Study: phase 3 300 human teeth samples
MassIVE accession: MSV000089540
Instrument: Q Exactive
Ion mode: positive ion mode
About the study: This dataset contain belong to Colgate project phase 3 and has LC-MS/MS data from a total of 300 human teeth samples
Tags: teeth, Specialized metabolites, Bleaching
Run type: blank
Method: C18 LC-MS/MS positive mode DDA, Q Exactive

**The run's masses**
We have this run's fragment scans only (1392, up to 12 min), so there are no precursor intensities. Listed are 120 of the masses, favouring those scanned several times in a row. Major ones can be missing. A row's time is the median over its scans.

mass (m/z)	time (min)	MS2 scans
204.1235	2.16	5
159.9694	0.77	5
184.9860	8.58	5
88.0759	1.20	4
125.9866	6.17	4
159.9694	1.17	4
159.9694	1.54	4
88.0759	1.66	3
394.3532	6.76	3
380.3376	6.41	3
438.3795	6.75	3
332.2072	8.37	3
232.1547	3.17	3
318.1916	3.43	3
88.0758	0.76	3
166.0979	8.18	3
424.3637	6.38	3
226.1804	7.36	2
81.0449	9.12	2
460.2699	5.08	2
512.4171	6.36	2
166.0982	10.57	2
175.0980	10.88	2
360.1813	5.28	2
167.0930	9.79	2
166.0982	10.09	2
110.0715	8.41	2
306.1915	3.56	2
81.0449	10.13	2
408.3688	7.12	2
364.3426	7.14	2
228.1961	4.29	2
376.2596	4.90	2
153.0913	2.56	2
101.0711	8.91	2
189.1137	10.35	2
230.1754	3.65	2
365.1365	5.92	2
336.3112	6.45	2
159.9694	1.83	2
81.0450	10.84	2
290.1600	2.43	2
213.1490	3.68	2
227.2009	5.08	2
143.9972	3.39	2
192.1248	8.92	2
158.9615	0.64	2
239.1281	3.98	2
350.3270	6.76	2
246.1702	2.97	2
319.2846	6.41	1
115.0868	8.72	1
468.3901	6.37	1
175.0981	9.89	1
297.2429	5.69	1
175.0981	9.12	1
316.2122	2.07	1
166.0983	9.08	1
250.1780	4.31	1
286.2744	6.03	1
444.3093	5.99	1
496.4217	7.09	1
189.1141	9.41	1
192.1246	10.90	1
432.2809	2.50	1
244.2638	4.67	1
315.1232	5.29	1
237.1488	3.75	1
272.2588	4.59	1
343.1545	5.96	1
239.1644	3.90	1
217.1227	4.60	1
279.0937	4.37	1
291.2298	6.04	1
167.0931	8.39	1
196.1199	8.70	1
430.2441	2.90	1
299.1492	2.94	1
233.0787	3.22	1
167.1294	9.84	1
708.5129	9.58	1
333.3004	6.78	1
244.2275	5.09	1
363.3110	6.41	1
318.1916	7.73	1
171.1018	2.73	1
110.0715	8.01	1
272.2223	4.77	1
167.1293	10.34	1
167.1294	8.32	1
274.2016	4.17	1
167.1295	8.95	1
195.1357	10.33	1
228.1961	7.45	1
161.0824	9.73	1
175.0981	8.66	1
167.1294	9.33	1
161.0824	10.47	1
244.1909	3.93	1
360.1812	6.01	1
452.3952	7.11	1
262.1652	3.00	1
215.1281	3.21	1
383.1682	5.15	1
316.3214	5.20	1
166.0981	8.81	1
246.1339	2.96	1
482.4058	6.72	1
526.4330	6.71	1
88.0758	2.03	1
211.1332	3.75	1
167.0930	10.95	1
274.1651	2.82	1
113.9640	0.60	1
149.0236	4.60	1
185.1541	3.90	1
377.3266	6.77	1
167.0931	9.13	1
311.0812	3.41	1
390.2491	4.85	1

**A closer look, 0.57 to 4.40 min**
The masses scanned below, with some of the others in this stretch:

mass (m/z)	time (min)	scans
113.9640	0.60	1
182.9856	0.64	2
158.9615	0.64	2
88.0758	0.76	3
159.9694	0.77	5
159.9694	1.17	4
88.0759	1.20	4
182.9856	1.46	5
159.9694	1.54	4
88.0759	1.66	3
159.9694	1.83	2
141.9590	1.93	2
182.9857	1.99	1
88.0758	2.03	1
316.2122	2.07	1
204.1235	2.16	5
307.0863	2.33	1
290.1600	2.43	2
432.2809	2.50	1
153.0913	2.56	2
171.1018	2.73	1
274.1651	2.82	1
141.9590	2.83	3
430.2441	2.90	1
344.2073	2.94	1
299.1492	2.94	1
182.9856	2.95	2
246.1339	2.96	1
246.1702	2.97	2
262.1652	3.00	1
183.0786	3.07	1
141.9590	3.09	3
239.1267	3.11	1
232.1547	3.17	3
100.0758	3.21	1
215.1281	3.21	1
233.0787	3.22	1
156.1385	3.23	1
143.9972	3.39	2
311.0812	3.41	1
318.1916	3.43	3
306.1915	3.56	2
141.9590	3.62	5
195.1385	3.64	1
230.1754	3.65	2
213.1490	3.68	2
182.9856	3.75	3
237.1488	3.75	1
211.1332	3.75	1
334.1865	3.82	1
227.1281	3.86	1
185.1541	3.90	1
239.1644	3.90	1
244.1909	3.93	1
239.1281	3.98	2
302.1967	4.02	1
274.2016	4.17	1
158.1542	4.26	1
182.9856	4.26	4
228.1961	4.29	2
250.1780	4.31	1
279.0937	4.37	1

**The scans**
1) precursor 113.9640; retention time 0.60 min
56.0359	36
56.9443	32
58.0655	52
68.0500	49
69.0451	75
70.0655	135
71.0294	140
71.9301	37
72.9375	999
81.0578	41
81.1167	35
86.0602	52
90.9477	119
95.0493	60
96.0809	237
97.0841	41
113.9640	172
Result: Likely iron adduct ion: FeC2H4NO+.

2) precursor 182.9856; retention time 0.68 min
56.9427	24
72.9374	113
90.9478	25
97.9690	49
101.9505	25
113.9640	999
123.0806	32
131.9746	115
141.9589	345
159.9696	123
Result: Likely inorganic or metal-containing ion.

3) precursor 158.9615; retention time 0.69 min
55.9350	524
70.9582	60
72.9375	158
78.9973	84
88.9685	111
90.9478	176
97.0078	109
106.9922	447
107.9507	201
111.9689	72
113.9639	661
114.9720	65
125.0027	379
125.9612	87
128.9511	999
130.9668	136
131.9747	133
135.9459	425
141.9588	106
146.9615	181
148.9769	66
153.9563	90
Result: Likely salt cluster ion.

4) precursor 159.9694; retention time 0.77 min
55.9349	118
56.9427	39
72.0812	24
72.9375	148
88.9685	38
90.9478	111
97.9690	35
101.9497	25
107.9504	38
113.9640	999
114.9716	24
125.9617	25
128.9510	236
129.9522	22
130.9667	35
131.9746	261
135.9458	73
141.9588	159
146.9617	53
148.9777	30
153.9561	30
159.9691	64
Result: Likely inorganic or metal-containing ion.

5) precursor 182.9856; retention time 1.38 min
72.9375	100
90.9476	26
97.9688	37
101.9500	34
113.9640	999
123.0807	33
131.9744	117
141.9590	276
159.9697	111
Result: Likely inorganic or metal-containing ion.

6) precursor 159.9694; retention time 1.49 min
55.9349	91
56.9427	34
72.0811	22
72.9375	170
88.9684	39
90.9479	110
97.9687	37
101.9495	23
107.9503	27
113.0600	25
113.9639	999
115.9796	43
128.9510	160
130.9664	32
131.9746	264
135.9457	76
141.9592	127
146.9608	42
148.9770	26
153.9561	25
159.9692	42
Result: Likely inorganic or metal-containing ion.

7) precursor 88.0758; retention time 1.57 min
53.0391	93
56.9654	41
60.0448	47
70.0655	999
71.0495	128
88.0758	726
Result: Likely formula C4H9NO ([M+H]+, ion C4H10NO+). A better scan would help confirm this.
Peak formulas, by exact mass:
  53.0391 C4H5+
  60.0448 C2H6NO+
  70.0655 C4H8N+
  71.0495 C4H7O+
  88.0758 C4H10NO+ (precursor)
Ranked candidates for C4H9NO [M+H]+:
  0.12 3-iminobutan-2-ol, CC(=N)C(C)O
  0.07 4-iminobutan-2-ol, CC(O)CC=N
  0.05 4-iminobutan-1-ol, N=CCCCO
  0.76 not listed

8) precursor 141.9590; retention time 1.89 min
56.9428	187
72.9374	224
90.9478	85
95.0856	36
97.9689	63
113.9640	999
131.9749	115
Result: Likely inorganic or metal-containing ion.

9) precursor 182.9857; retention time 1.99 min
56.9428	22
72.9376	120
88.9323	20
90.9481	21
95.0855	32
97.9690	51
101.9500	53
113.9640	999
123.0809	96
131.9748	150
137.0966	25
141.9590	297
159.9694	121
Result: Likely inorganic or metal-containing ion.

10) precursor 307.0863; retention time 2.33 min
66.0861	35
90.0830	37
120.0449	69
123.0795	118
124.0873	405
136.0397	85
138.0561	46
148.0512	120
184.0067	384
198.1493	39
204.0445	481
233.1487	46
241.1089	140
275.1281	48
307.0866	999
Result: Likely Cc1cc(C)nc(NS(=O)(=O)c2ccc(NC=O)cc2)n1 (C13H14N4O3S, [M+H]+). Likely class: Benzene and substituted derivatives.
Peak formulas, by exact mass:
  120.0449 C7H6NO+ from *c1ccc(NC=O)cc1
  123.0795 C6H9N3+•
  124.0873 C6H10N3+ from *Nc1nc(C)cc(C)n1
  136.0397 C7H6NO2+
  138.0561 C7H8NO2+
  148.0512 C7H6N3O+
  184.0067 C7H6NO3S+ from *S(=O)(=O)c1ccc(NC=O)cc1
  204.0445 C6H10N3O3S+
  241.1089 C13H13N4O+
  307.0866 C13H15N4O3S+ (precursor)
Ranked candidates for C13H14N4O3S [M+H]+:
  0.72 Cc1cc(C)nc(NS(=O)(=O)c2ccc(NC=O)cc2)n1
  0.28 not listed

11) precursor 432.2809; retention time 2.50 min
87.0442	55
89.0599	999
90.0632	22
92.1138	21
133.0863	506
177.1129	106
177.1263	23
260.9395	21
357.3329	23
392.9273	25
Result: Likely Nonaethylene glycol, OCCOCCOCCOCCOCCOCCOCCOCCOCCO (C18H38O10, [M+NH4]+).
Peak formulas, by exact mass:
  87.0442 C4H7O2+
  89.0599 C4H9O2+ from *CCOCCO
  133.0863 C6H13O3+ from *CCOCCOCCO
  177.1129 C8H17O4+ from *CCOCCOCCOCCO
Ranked candidates for C18H38O10 [M+NH4]+:
  0.86 Nonaethylene glycol, OCCOCCOCCOCCOCCOCCOCCOCCOCCO
  0.14 not listed

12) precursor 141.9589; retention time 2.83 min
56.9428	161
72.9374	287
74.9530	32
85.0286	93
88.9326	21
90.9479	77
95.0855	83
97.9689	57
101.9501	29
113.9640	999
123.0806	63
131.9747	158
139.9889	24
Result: Likely iron adduct ion: FeC3H4NO2+.

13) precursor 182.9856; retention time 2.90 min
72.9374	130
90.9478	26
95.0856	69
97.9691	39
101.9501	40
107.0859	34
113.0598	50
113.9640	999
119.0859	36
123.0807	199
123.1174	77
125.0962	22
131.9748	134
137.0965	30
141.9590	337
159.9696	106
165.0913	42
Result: Likely inorganic or metal-containing ion.

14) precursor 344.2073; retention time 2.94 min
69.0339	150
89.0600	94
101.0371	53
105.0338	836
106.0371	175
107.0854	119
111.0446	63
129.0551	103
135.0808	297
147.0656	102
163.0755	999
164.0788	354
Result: Likely formula C17H26O6 ([M+NH4]+, ion C17H30NO6+).
Peak formulas, by exact mass:
  69.0339 C4H5O+
  89.0600 C4H9O2+
  105.0338 C7H5O+
  107.0854 C8H11+
  111.0446 C6H7O2+
  129.0551 C6H9O3+
  135.0808 C9H11O+
  147.0656 C6H11O4+
  163.0755 C10H11O2+

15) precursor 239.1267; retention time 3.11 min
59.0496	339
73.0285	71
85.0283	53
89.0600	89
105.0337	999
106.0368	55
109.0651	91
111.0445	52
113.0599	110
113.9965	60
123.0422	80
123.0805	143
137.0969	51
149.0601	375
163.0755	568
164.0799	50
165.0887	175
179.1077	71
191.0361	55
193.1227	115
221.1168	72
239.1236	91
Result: Fragments with one fitting formula: 137.0969 C9H13O+, 123.0805 C8H11O+, 113.0599 C6H9O2+, 111.0445 C6H7O2+, 109.0651 C7H9O+, 89.0600 C4H9O2+, 85.0283 C4H5O2+, 73.0285 C3H5O2+, 59.0496 C3H7O+.

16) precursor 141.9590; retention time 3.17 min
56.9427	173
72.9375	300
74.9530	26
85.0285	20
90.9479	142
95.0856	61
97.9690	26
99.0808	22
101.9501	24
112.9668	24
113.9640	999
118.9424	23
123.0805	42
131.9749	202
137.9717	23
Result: Likely inorganic or metal-containing ion.

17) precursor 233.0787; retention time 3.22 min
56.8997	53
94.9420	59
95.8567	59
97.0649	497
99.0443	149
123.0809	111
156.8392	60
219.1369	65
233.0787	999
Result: Ion formula probably C11H14NaO4+.
Peak formulas, by exact mass:
  97.0649 C6H9O+
  99.0443 C5H7O2+
  123.0809 C8H11O+
  233.0787 C11H14NaO4+ (precursor)
Ranked candidates for C11H14O4 [M+Na]+:
  0.13 ethyl 2-(4-hydroxyphenoxy)propanoate, CCOC(=O)C(C)Oc1ccc(O)cc1
  0.87 not listed

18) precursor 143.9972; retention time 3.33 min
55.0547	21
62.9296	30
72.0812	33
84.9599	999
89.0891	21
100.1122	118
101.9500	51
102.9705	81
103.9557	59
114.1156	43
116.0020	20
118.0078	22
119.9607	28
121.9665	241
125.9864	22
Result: Likely inorganic or metal-containing ion. A better scan would help confirm this.

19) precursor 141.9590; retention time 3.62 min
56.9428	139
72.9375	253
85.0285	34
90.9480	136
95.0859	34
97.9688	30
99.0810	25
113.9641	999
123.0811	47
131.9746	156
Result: Likely inorganic or metal-containing ion.

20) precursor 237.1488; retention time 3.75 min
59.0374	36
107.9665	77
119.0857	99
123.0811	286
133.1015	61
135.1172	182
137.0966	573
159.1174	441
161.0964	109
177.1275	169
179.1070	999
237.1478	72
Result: Likely formula C14H20O3 ([M+H]+, ion C14H21O3+).
Peak formulas, by exact mass:
  119.0857 C9H11+
  123.0811 C8H11O+
  133.1015 C10H13+
  135.1172 C10H15+
  137.0966 C9H13O+
  159.1174 C12H15+
  161.0964 C11H13O+
  177.1275 C12H17O+
  179.1070 C11H15O2+
  237.1478 C14H21O3+ (precursor)
Ranked candidates for C14H20O3 [M+H]+:
  0.47 CC(=O)C=C(C)C12OOC(C=C1C)CC2(C)C
  0.12 CC(=O)C=C(C)C12OC1(C)C1OC1CC2(C)C
  0.10 4-[5-(4-oxopentan-2-yl)furan-2-yl]pentan-2-one, CC(=O)CC(C)c1ccc(C(C)CC(C)=O)o1
  0.31 not listed

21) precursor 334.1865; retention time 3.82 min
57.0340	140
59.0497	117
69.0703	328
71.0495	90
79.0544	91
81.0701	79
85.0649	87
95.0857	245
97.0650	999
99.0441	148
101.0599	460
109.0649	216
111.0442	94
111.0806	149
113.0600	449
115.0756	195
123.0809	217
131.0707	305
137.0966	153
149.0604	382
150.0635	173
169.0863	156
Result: Likely formula C15H24O7 ([M+NH4]+, ion C15H28NO7+).
Peak formulas, by exact mass:
  57.0340 C3H5O+
  59.0497 C3H7O+
  69.0703 C5H9+
  71.0495 C4H7O+
  79.0544 C6H7+
  81.0701 C6H9+
  85.0649 C5H9O+
  95.0857 C7H11+
  97.0650 C6H9O+
  99.0441 C5H7O2+
  101.0599 C5H9O2+
  109.0649 C7H9O+
  111.0442 C6H7O2+
  111.0806 C7H11O+
  113.0600 C6H9O2+
  115.0756 C6H11O2+
  123.0809 C8H11O+
  131.0707 C6H11O3+
  137.0966 C9H13O+
  149.0604 C9H9O2+
  169.0863 C9H13O3+
Ranked candidates for C15H24O7 [M+NH4]+:
  0.11 CC1(C)OCC(C2OC(C)(C)OC2C2OC(C)(C)OC2=O)O1
  0.89 not listed

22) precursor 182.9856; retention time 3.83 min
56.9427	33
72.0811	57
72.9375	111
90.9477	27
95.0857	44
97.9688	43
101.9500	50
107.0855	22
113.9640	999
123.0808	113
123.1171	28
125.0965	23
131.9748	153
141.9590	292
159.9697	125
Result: Likely inorganic or metal-containing ion.

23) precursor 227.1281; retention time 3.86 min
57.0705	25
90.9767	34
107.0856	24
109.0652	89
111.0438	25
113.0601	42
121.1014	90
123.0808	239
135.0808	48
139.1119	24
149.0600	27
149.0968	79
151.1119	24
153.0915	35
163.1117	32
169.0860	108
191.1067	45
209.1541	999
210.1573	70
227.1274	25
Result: Likely formula C12H18O4 ([M+H]+, ion C12H19O4+). Some main peaks are unassigned, so the spectrum may be mixed.

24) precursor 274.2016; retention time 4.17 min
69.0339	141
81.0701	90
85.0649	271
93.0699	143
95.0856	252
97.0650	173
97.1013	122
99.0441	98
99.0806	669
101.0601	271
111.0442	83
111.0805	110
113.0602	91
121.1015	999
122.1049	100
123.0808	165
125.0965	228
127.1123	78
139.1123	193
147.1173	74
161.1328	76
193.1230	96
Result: Likely formula C14H24O4 ([M+NH4]+, ion C14H28NO4+).
Peak formulas, by exact mass:
  69.0339 C4H5O+
  81.0701 C6H9+
  85.0649 C5H9O+
  93.0699 C7H9+
  95.0856 C7H11+
  97.0650 C6H9O+
  97.1013 C7H13+
  99.0441 C5H7O2+
  99.0806 C6H11O+
  101.0601 C5H9O2+
  111.0442 C6H7O2+
  111.0805 C7H11O+
  113.0602 C6H9O2+
  121.1015 C9H13+
  123.0808 C8H11O+
  125.0965 C8H13O+
  127.1123 C8H15O+
  139.1123 C9H15O+
  147.1173 C11H15+
  161.1328 C12H17+
  193.1230 C12H17O2+

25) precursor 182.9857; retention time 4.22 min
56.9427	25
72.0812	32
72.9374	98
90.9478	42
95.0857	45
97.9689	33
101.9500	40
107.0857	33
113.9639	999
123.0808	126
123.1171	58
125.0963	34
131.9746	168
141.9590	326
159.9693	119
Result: Likely inorganic or metal-containing ion.

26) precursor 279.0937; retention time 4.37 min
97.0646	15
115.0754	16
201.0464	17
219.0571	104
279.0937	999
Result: Ion formula probably C18H16OP+. A better scan would help confirm this.

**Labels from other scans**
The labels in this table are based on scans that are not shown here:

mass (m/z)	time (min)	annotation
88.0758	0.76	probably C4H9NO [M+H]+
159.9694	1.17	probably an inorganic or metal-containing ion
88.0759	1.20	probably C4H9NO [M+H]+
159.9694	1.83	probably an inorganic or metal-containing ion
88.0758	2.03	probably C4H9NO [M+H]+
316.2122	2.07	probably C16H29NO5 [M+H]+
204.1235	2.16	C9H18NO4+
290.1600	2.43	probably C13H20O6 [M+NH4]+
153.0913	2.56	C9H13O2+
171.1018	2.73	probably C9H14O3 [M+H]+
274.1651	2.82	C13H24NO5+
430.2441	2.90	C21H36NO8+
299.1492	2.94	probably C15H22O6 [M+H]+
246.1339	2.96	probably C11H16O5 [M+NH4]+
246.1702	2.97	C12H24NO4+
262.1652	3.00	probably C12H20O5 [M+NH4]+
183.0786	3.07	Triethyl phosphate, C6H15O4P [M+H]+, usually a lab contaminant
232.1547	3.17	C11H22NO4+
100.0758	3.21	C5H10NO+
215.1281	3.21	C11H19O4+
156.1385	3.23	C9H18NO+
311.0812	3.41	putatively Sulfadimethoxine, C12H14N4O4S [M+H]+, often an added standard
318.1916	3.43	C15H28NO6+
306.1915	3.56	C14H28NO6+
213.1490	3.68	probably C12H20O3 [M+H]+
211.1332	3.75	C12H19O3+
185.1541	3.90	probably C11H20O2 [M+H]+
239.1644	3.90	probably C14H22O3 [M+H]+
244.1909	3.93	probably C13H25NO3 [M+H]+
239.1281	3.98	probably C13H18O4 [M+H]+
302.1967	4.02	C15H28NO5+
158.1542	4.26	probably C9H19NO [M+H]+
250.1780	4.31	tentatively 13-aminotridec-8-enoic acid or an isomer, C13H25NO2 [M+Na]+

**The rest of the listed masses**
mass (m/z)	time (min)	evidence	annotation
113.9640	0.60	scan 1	probably an iron adduct ion
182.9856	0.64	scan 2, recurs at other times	probably an inorganic or metal-containing ion (perhaps background, or a peak's tail)
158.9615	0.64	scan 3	probably a salt cluster ion
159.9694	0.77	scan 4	probably an inorganic or metal-containing ion
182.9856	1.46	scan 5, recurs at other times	probably an inorganic or metal-containing ion (perhaps background, or a peak's tail)
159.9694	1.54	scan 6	probably an inorganic or metal-containing ion
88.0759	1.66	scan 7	probably C4H9NO [M+H]+
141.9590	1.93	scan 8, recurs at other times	probably an inorganic or metal-containing ion (perhaps background, or a peak's tail)
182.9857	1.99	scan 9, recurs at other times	probably an inorganic or metal-containing ion (perhaps background, or a peak's tail)
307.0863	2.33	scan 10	likely Cc1cc(C)nc(NS(=O)(=O)c2ccc(NC=O)cc2)n1, C13H14N4O3S [M+H]+
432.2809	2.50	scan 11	likely Nonaethylene glycol, C18H38O10 [M+NH4]+, usually a lab contaminant
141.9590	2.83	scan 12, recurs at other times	probably an iron adduct ion (perhaps background, or a peak's tail)
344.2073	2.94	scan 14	probably C17H26O6 [M+NH4]+
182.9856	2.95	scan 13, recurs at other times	probably an inorganic or metal-containing ion (perhaps background, or a peak's tail)
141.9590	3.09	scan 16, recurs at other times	probably an inorganic or metal-containing ion (perhaps background, or a peak's tail)
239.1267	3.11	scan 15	no label
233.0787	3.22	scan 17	tentatively C11H14NaO4+
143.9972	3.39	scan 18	probably an inorganic or metal-containing ion
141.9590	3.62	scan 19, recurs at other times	probably an inorganic or metal-containing ion (perhaps background, or a peak's tail)
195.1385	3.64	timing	probably [M+H-H2O]+ of the molecule that gives 213.1490 (C12H20O3)
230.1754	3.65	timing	probably [M+NH4]+ of the molecule that gives 213.1490 (C12H20O3)
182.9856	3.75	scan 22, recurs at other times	probably an inorganic or metal-containing ion (perhaps background, or a peak's tail)
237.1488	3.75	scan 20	probably C14H20O3 [M+H]+
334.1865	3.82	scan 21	probably C15H24O7 [M+NH4]+
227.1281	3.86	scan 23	probably C12H18O4 [M+H]+ (the spectrum may be mixed)
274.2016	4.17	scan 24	probably C14H24O4 [M+NH4]+
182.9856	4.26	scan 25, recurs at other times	probably an inorganic or metal-containing ion (perhaps background, or a peak's tail)
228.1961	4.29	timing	probably [M+H]+ of the molecule that gives 250.1780 (tentatively 13-aminotridec-8-enoic acid or an isomer)
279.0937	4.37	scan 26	tentatively C18H16OP+

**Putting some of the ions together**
- At 3.68 min, 3 masses probably come from one molecule, C12H20O3: 213.1490 [M+H]+, 230.1754 [M+NH4]+ and 195.1385 [M+H-H2O]+.
- At 4.31 min, 2 masses probably come from one molecule, tentatively 13-aminotridec-8-enoic acid or an isomer (C13H25NO2): 250.1780 [M+Na]+ and 228.1961 [M+H]+.